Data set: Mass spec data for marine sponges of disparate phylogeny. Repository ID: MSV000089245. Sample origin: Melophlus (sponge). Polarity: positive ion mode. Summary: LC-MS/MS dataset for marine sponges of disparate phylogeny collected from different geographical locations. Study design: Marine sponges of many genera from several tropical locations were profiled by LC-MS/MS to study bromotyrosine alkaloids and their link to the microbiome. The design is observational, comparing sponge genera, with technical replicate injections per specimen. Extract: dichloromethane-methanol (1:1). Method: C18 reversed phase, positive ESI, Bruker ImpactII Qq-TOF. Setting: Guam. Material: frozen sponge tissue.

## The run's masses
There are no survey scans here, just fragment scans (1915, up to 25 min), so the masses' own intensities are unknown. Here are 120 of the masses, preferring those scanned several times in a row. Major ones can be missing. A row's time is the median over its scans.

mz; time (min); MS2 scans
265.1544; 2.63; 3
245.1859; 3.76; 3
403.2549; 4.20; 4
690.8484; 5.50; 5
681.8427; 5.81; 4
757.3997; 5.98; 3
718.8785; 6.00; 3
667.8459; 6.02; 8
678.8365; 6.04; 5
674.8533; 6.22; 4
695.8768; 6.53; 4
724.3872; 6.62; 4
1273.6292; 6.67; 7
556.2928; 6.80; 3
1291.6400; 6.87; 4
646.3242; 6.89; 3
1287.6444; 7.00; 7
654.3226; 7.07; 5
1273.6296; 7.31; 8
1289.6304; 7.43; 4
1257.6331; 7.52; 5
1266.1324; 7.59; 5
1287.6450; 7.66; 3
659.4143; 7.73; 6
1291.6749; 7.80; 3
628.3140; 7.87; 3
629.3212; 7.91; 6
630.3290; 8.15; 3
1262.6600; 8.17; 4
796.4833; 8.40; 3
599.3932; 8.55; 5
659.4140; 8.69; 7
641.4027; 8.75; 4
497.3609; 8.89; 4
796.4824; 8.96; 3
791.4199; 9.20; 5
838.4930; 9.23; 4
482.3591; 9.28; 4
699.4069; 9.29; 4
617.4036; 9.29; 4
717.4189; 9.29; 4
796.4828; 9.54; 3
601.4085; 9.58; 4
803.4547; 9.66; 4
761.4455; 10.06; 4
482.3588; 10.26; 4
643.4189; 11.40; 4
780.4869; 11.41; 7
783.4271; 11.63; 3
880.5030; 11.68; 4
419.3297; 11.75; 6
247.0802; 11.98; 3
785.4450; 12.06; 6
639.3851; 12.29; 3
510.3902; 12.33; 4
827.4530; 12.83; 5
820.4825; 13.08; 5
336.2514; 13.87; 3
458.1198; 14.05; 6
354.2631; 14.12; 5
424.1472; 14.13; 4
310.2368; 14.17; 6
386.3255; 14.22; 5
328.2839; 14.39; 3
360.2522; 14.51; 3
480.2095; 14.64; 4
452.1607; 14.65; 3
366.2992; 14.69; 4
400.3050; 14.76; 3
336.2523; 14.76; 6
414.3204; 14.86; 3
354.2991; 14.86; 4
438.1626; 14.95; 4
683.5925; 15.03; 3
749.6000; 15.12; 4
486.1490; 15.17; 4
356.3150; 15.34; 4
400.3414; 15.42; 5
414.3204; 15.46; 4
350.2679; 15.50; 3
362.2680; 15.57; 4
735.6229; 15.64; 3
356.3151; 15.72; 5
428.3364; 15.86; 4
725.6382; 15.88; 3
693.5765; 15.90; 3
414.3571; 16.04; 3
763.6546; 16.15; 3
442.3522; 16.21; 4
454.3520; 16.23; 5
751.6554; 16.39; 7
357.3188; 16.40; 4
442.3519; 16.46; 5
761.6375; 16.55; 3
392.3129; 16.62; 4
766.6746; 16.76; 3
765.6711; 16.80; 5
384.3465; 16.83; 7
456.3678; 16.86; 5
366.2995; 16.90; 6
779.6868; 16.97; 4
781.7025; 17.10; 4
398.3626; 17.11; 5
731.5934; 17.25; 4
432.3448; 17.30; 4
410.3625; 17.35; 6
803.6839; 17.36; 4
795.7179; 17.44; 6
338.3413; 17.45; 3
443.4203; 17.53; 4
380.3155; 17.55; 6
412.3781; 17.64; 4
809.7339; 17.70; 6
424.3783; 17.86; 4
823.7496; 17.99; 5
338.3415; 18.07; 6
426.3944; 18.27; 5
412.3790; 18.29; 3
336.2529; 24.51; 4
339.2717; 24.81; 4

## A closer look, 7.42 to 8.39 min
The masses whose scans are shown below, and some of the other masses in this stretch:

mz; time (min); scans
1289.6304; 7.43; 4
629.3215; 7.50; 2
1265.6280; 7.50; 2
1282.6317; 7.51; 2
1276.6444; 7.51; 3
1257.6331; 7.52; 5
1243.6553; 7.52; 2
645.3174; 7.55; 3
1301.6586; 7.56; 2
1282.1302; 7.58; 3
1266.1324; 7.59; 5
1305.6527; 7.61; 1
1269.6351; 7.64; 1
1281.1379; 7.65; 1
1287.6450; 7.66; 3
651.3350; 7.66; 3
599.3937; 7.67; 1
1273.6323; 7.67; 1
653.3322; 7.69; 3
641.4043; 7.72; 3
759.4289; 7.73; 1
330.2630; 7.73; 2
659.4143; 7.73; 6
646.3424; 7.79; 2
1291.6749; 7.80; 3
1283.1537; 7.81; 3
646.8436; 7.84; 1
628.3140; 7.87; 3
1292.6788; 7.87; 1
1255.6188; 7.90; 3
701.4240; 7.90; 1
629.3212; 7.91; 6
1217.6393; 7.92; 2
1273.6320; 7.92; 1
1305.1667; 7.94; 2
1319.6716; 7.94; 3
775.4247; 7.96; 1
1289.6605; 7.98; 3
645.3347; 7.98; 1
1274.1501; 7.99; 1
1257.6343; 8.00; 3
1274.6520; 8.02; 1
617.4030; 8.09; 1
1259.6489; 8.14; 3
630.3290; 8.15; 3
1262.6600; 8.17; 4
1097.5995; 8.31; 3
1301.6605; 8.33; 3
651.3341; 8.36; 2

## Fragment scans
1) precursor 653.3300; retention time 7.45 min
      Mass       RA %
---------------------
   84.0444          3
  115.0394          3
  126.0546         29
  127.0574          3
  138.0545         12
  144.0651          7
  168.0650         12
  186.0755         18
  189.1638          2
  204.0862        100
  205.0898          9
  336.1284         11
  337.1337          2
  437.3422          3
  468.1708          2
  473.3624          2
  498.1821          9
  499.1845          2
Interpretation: Fragments with one fitting formula: 144.0651 C6H10NO3+, 138.0545 C7H8NO2+, 126.0546 C6H8NO2+. No confident formula. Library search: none.

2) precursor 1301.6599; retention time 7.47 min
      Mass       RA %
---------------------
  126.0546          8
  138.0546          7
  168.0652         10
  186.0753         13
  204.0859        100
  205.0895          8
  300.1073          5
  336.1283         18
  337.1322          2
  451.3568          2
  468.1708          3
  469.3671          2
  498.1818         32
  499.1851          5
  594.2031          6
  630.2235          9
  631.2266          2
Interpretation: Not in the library, but it fragments like Sarasinoside G (CC(=O)NC1C(OC2COC(OC3CCC4(C)C5=CCC6(C)C(C(C)CC(=O)C=C(C)C)CCC6(C)C5CCC4C3(C)C)C(OC3OC(COC4OCC(O)C(O)C4OC4OC(CO)C(O)C(O)C4O)C(O)C(O)C3NC(C)=O)C2O)OC(CO)C(O)C1O) offset by +27.9949 = +CO. Formula C63H100N2O26, [M+H]+.
Peak formulas, by exact mass:
336.1283 C13H22NO9+
300.1073 C13H18NO7+
204.0859 C8H14NO5+
186.0753 C8H12NO4+
168.0652 C8H10NO3+
138.0546 C7H8NO2+
126.0546 C6H8NO2+

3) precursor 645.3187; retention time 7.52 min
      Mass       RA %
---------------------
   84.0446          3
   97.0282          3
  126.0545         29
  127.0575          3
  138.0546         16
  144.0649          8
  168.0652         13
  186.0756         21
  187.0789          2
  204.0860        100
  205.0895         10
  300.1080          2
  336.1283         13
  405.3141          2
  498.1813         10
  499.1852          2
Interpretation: Fragments with one fitting formula: 168.0652 C8H10NO3+, 144.0649 C6H10NO3+, 138.0546 C7H8NO2+. No confident formula. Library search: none.

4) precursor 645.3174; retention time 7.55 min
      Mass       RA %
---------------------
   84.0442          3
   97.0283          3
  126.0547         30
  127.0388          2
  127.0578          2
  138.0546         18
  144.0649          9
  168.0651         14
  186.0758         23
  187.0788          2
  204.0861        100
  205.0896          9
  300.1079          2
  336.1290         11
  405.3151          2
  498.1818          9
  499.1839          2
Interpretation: Fragments with one fitting formula: 168.0651 C8H10NO3+, 144.0649 C6H10NO3+, 138.0546 C7H8NO2+, 126.0547 C6H8NO2+. No confident formula. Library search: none.

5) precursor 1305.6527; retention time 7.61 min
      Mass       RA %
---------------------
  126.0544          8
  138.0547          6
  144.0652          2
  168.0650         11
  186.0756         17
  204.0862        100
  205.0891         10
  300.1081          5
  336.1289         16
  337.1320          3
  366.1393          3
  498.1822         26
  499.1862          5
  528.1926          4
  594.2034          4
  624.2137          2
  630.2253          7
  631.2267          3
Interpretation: Composition C62H101N2O27+; not identified further.
Peak formulas, by exact mass:
336.1289 C13H22NO9+
300.1081 C13H18NO7+
204.0862 C8H14NO5+
186.0756 C8H12NO4+
168.0650 C8H10NO3+
138.0547 C7H8NO2+
126.0544 C6H8NO2+

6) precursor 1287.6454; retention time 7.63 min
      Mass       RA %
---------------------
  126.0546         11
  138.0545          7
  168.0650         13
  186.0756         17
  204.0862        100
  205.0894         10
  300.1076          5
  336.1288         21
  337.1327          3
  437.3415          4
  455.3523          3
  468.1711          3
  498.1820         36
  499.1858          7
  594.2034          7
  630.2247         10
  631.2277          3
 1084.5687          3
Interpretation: Ion C62H99N2O26+, likely [M+H]+ of C62H98N2O26; structure open.
Peak formulas, by exact mass:
336.1288 C13H22NO9+
300.1076 C13H18NO7+
204.0862 C8H14NO5+
186.0756 C8H12NO4+
168.0650 C8H10NO3+
138.0545 C7H8NO2+
126.0546 C6H8NO2+

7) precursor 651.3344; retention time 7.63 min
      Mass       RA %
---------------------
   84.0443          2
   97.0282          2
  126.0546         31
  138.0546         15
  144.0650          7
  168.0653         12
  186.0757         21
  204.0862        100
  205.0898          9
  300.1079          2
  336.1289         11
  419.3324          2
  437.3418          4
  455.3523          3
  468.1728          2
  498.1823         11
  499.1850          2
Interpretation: Fragments with one fitting formula: 168.0653 C8H10NO3+, 144.0650 C6H10NO3+, 138.0546 C7H8NO2+, 126.0546 C6H8NO2+. No confident formula. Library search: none.

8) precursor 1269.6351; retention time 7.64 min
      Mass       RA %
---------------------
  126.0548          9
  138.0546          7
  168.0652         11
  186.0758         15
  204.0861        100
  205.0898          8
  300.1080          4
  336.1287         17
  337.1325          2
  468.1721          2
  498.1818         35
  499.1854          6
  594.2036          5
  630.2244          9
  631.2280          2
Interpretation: Appears at about the same time as scan 6, and the two masses fit one molecule, C62H98N2O26, as [M+H]+ there and [M+H-H2O]+ here. Tentatively sarasinoside A3, CC(=O)NC1C(OC2COC(OC3CCC4(C)C5=C(CCC4C3(C)C)C3=CCC(C(C)CC(=O)C=C(C)C)C3(C)CC5)C(OC3OC(COC4OC(CO)C(O)C(O)C4OC4OC(CO)C(O)C(O)C4O)C(O)C(O)C3NC(C)=O)C2O)OC(CO)C(O)C1O or a related isomer (C62H98N2O26, [M+H-H2O]+).
Peak formulas, by exact mass:
336.1287 C13H22NO9+
204.0861 C8H14NO5+
186.0758 C8H12NO4+
168.0652 C8H10NO3+
138.0546 C7H8NO2+
126.0548 C6H8NO2+

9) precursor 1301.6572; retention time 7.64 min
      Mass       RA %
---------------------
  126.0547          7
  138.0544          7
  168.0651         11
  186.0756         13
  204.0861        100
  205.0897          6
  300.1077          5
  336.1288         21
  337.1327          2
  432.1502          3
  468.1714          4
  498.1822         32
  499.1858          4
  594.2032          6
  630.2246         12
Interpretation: Fragments with one fitting formula: 168.0651 C8H10NO3+, 126.0547 C6H8NO2+. No confident formula. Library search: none.

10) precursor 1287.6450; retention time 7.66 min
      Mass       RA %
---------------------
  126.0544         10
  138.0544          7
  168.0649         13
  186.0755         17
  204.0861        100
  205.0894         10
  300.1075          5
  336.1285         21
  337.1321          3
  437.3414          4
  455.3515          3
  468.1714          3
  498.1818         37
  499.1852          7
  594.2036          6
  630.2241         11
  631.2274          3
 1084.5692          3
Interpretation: Comes out with scan 8, and the two masses fit one molecule, C62H98N2O26, as [M+H-H2O]+ there and [M+H]+ here. So this ion is probably C62H99N2O26+.
Peak formulas, by exact mass:
437.3414 C30H45O2+
336.1285 C13H22NO9+
300.1075 C13H18NO7+
204.0861 C8H14NO5+
186.0755 C8H12NO4+
168.0649 C8H10NO3+
138.0544 C7H8NO2+
126.0544 C6H8NO2+

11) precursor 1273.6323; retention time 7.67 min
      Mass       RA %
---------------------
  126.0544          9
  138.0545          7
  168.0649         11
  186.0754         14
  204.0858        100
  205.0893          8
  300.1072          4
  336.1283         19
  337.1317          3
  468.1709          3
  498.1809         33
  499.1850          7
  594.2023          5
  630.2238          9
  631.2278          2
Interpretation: Composition C61H97N2O26+; not identified further. Likely class: Organooxygen compounds.
Peak formulas, by exact mass:
498.1809 C19H32NO14+
336.1283 C13H22NO9+
300.1072 C13H18NO7+
204.0858 C8H14NO5+
186.0754 C8H12NO4+
168.0649 C8H10NO3+
138.0545 C7H8NO2+
126.0544 C6H8NO2+

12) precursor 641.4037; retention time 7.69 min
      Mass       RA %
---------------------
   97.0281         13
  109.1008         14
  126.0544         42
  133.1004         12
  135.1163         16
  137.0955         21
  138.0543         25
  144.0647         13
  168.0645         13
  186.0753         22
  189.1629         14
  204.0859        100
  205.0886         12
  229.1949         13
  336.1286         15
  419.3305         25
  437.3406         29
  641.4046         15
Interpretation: Composition C38H57O8+; not identified further. This ion alone may not settle the call. Much of the strong signal is not assigned to this ion.

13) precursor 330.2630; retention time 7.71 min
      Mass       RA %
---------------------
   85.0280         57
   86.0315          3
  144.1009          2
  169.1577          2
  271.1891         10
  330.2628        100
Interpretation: Lipid: CAR 11:0 (C18H35NO4, [M+H]+).
Peak formulas, by exact mass:
330.2628 C18H36NO4+ precursor
271.1891 C15H27O4+
169.1577 C11H21O+
85.0280 C4H5O2+

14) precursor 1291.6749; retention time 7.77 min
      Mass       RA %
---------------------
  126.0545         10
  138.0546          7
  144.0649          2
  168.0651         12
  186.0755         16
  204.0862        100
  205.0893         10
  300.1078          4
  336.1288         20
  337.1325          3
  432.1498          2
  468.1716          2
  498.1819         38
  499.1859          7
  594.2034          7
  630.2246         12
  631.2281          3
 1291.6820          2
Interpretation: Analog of Sarasinoside G (CC(=O)NC1C(OC2COC(OC3CCC4(C)C5=CCC6(C)C(C(C)CC(=O)C=C(C)C)CCC6(C)C5CCC4C3(C)C)C(OC3OC(COC4OCC(O)C(O)C4OC4OC(CO)C(O)C(O)C4O)C(O)C(O)C3NC(C)=O)C2O)OC(CO)C(O)C1O); mass difference +18.0106, +H2O. Ion formula C62H103N2O26+. Most simply water added: a hydrated form, or a less dehydrated ion of the same compound, position undetermined.
Peak formulas, by exact mass:
1291.6820 C62H103N2O26+ precursor
432.1498 C18H26NO11+
336.1288 C13H22NO9+
300.1078 C13H18NO7+
204.0862 C8H14NO5+
186.0755 C8H12NO4+
168.0651 C8H10NO3+
144.0649 C6H10NO3+
138.0546 C7H8NO2+
126.0545 C6H8NO2+

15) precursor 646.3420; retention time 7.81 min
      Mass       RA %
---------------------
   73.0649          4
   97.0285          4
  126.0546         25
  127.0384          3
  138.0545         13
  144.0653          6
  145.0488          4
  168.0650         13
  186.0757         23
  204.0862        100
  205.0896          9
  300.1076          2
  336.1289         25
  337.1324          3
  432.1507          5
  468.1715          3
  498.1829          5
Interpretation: Fragments with one fitting formula: 144.0653 C6H10NO3+, 126.0546 C6H8NO2+. No confident formula. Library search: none.

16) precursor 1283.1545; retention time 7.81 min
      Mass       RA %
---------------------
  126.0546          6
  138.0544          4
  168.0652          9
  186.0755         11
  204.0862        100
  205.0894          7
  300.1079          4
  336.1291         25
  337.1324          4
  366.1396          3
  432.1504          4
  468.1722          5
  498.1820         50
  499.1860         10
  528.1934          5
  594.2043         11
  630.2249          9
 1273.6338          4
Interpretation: Fragments with one fitting formula: 168.0652 C8H10NO3+, 126.0546 C6H8NO2+. No confident formula. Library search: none.

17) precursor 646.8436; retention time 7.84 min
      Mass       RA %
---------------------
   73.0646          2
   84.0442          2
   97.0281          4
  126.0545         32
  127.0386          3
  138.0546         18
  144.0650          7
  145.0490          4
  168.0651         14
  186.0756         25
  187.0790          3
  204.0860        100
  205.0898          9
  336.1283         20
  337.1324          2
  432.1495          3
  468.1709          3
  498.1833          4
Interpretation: Fragments with one fitting formula: 168.0651 C8H10NO3+, 144.0650 C6H10NO3+, 138.0546 C7H8NO2+. No confident formula. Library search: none.

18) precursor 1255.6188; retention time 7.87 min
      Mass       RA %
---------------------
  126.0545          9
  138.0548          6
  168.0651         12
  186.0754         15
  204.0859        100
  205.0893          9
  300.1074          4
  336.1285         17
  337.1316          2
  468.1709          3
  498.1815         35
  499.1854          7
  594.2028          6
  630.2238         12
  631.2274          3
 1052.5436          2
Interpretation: Tentatively Sarasinoside M2, CC(=O)NC1C(OC2COC(OC3CCC4(C)C5=CCC6(C)C(=C(CCC4C3(C)C)O5)CCC6C(C)CC(=O)C=C(C)C)C(OC3OC(COC4OCC(O)C(O)C4OC4OC(CO)C(O)C(O)C4O)C(O)C(O)C3NC(C)=O)C2O)OC(CO)C(O)C1O or a related isomer (C61H96N2O26, [M+H-H2O]+).
Peak formulas, by exact mass:
336.1285 C13H22NO9+
204.0859 C8H14NO5+
186.0754 C8H12NO4+
168.0651 C8H10NO3+
138.0548 C7H8NO2+
126.0545 C6H8NO2+

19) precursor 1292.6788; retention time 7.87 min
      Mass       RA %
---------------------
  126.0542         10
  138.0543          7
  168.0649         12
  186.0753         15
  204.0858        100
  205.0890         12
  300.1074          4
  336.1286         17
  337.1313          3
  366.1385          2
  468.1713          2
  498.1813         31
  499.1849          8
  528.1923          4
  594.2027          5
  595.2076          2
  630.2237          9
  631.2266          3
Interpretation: Composition C62H103N2O26+; not identified further. What was isolated is the M+1 isotope of that ion.

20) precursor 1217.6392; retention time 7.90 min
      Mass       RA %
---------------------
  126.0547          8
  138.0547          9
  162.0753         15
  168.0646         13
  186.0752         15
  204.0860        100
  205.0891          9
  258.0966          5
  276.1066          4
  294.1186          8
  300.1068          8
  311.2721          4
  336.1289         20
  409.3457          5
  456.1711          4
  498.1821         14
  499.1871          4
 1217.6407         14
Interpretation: Fragments with one fitting formula: 138.0547 C7H8NO2+, 126.0547 C6H8NO2+. No confident formula. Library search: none.

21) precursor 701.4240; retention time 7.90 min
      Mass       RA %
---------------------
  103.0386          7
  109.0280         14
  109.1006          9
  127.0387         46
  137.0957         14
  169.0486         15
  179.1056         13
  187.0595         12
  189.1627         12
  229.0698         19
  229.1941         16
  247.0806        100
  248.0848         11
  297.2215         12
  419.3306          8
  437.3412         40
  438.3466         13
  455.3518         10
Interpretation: Ion C40H61O10+, likely [M+H]+ of C40H60O10; structure open.
Peak formulas, by exact mass:
455.3518 C30H47O3+
437.3412 C30H45O2+
419.3306 C30H43O+
297.2215 C21H29O+
247.0806 C10H15O7+
229.1941 C17H25+
229.0698 C10H13O6+
189.1627 C14H21+
187.0595 C8H11O5+
179.1056 C11H15O2+
169.0486 C8H9O4+
137.0957 C9H13O+
127.0387 C6H7O3+
109.1006 C8H13+
109.0280 C6H5O2+
103.0386 C4H7O3+

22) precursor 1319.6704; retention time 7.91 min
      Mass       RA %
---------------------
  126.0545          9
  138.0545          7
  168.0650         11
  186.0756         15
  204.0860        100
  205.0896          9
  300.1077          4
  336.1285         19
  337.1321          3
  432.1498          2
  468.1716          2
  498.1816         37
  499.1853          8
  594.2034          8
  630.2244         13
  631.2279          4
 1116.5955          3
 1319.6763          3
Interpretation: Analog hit: Sarasinoside G | CC(=O)NC1C(OC2COC(OC3CCC4(C)C5=CCC6(C)C(C(C)CC(=O)C=C(C)C)CCC6(C)C5CCC4C3(C)C)C(OC3OC(COC4OCC(O)C(O)C4OC4OC(CO)C(O)C(O)C4O)C(O)C(O)C3NC(C)=O)C2O)OC(CO)C(O)C1O | [M+H]+ | delta +46.0055 | +CH2O2. Ion C63H103N2O27+, neutral C63H102N2O27.
Peak formulas, by exact mass:
1319.6763 C63H103N2O27+ precursor
432.1498 C18H26NO11+
336.1285 C13H22NO9+
300.1077 C13H18NO7+
204.0860 C8H14NO5+
186.0756 C8H12NO4+
168.0650 C8H10NO3+
138.0545 C7H8NO2+
126.0545 C6H8NO2+

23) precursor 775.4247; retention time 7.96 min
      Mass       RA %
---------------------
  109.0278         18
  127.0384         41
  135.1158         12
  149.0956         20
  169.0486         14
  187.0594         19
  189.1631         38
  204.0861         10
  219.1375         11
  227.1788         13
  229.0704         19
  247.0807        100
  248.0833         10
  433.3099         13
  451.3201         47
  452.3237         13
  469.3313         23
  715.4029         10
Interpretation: Ion C42H63O13+, likely [M+H]+ of C42H62O13; structure open.
Peak formulas, by exact mass:
715.4029 C40H59O11+
469.3313 C30H45O4+
451.3201 C30H43O3+
433.3099 C30H41O2+
247.0807 C10H15O7+
229.0704 C10H13O6+
227.1788 C17H23+
219.1375 C14H19O2+
189.1631 C14H21+
187.0594 C8H11O5+
169.0486 C8H9O4+
149.0956 C10H13O+
135.1158 C10H15+
127.0384 C6H7O3+
109.0278 C6H5O2+

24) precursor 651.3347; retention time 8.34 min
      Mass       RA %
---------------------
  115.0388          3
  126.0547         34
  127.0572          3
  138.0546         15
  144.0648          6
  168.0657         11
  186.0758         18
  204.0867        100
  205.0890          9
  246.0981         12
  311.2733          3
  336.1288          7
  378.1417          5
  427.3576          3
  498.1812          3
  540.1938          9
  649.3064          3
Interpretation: Fragments with one fitting formula: 168.0657 C8H10NO3+, 144.0648 C6H10NO3+, 138.0546 C7H8NO2+, 126.0547 C6H8NO2+. No confident formula. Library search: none.

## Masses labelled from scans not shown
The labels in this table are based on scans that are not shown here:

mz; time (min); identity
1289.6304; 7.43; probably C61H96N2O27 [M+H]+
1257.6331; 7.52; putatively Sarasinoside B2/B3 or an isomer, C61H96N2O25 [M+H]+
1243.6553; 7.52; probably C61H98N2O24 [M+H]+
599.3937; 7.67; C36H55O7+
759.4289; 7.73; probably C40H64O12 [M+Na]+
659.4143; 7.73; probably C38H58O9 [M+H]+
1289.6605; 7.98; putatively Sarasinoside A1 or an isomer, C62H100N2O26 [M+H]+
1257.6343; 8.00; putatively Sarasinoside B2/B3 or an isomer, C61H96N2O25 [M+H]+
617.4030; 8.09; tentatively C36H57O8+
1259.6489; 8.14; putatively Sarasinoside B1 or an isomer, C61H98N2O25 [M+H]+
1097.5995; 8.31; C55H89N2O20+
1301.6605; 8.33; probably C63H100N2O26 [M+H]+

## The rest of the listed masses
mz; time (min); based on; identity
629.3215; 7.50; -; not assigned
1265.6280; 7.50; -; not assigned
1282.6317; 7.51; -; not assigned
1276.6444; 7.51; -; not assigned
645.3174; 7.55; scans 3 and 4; not assigned
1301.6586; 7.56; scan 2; probably C63H100N2O26 [M+H]+
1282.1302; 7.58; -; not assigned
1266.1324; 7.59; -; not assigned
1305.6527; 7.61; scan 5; C62H101N2O27+
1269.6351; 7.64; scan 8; tentatively sarasinoside A3 or an isomer, C62H98N2O26 [M+H-H2O]+
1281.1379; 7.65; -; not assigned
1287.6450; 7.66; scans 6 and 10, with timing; probably [M+H]+ of the molecule that gives 1269.6351 (tentatively sarasinoside A3 or an isomer)
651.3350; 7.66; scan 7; not assigned
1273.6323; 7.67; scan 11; C61H97N2O26+
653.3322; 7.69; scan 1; not assigned
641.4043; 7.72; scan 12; probably C38H57O8+ (the spectrum may be mixed)
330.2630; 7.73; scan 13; CAR 11:0, C18H35NO4 [M+H]+
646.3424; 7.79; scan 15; not assigned
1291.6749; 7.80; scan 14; C62H103N2O26+
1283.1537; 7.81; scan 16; not assigned
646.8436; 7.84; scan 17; not assigned
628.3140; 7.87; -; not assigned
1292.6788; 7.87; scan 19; perhaps an isotope peak of C62H103N2O26+
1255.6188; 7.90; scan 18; tentatively Sarasinoside M2 or an isomer, C61H96N2O26 [M+H-H2O]+
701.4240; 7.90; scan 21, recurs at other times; probably C40H60O10 [M+H]+ (perhaps background, or a peak's tail)
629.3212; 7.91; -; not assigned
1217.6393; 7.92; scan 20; not assigned
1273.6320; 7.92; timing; probably [M+H]+ of the molecule that gives 1255.6188 (tentatively Sarasinoside M2 or an isomer)
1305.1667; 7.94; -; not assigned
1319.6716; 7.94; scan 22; probably C63H102N2O27 [M+H]+
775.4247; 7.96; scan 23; probably C42H62O13 [M+H]+
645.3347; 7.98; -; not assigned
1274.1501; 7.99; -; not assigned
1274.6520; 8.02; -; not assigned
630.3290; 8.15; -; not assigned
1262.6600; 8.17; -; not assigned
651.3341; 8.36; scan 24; not assigned

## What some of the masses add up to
- At 7.64 min, 2 masses probably come from one molecule, tentatively sarasinoside A3 or an isomer (C62H98N2O26): 1269.6351 [M+H-H2O]+ and 1287.6450 [M+H]+.
- At 7.90 min, 2 masses probably come from one molecule, tentatively Sarasinoside M2 or an isomer (C61H96N2O26): 1255.6188 [M+H-H2O]+ and 1273.6320 [M+H]+.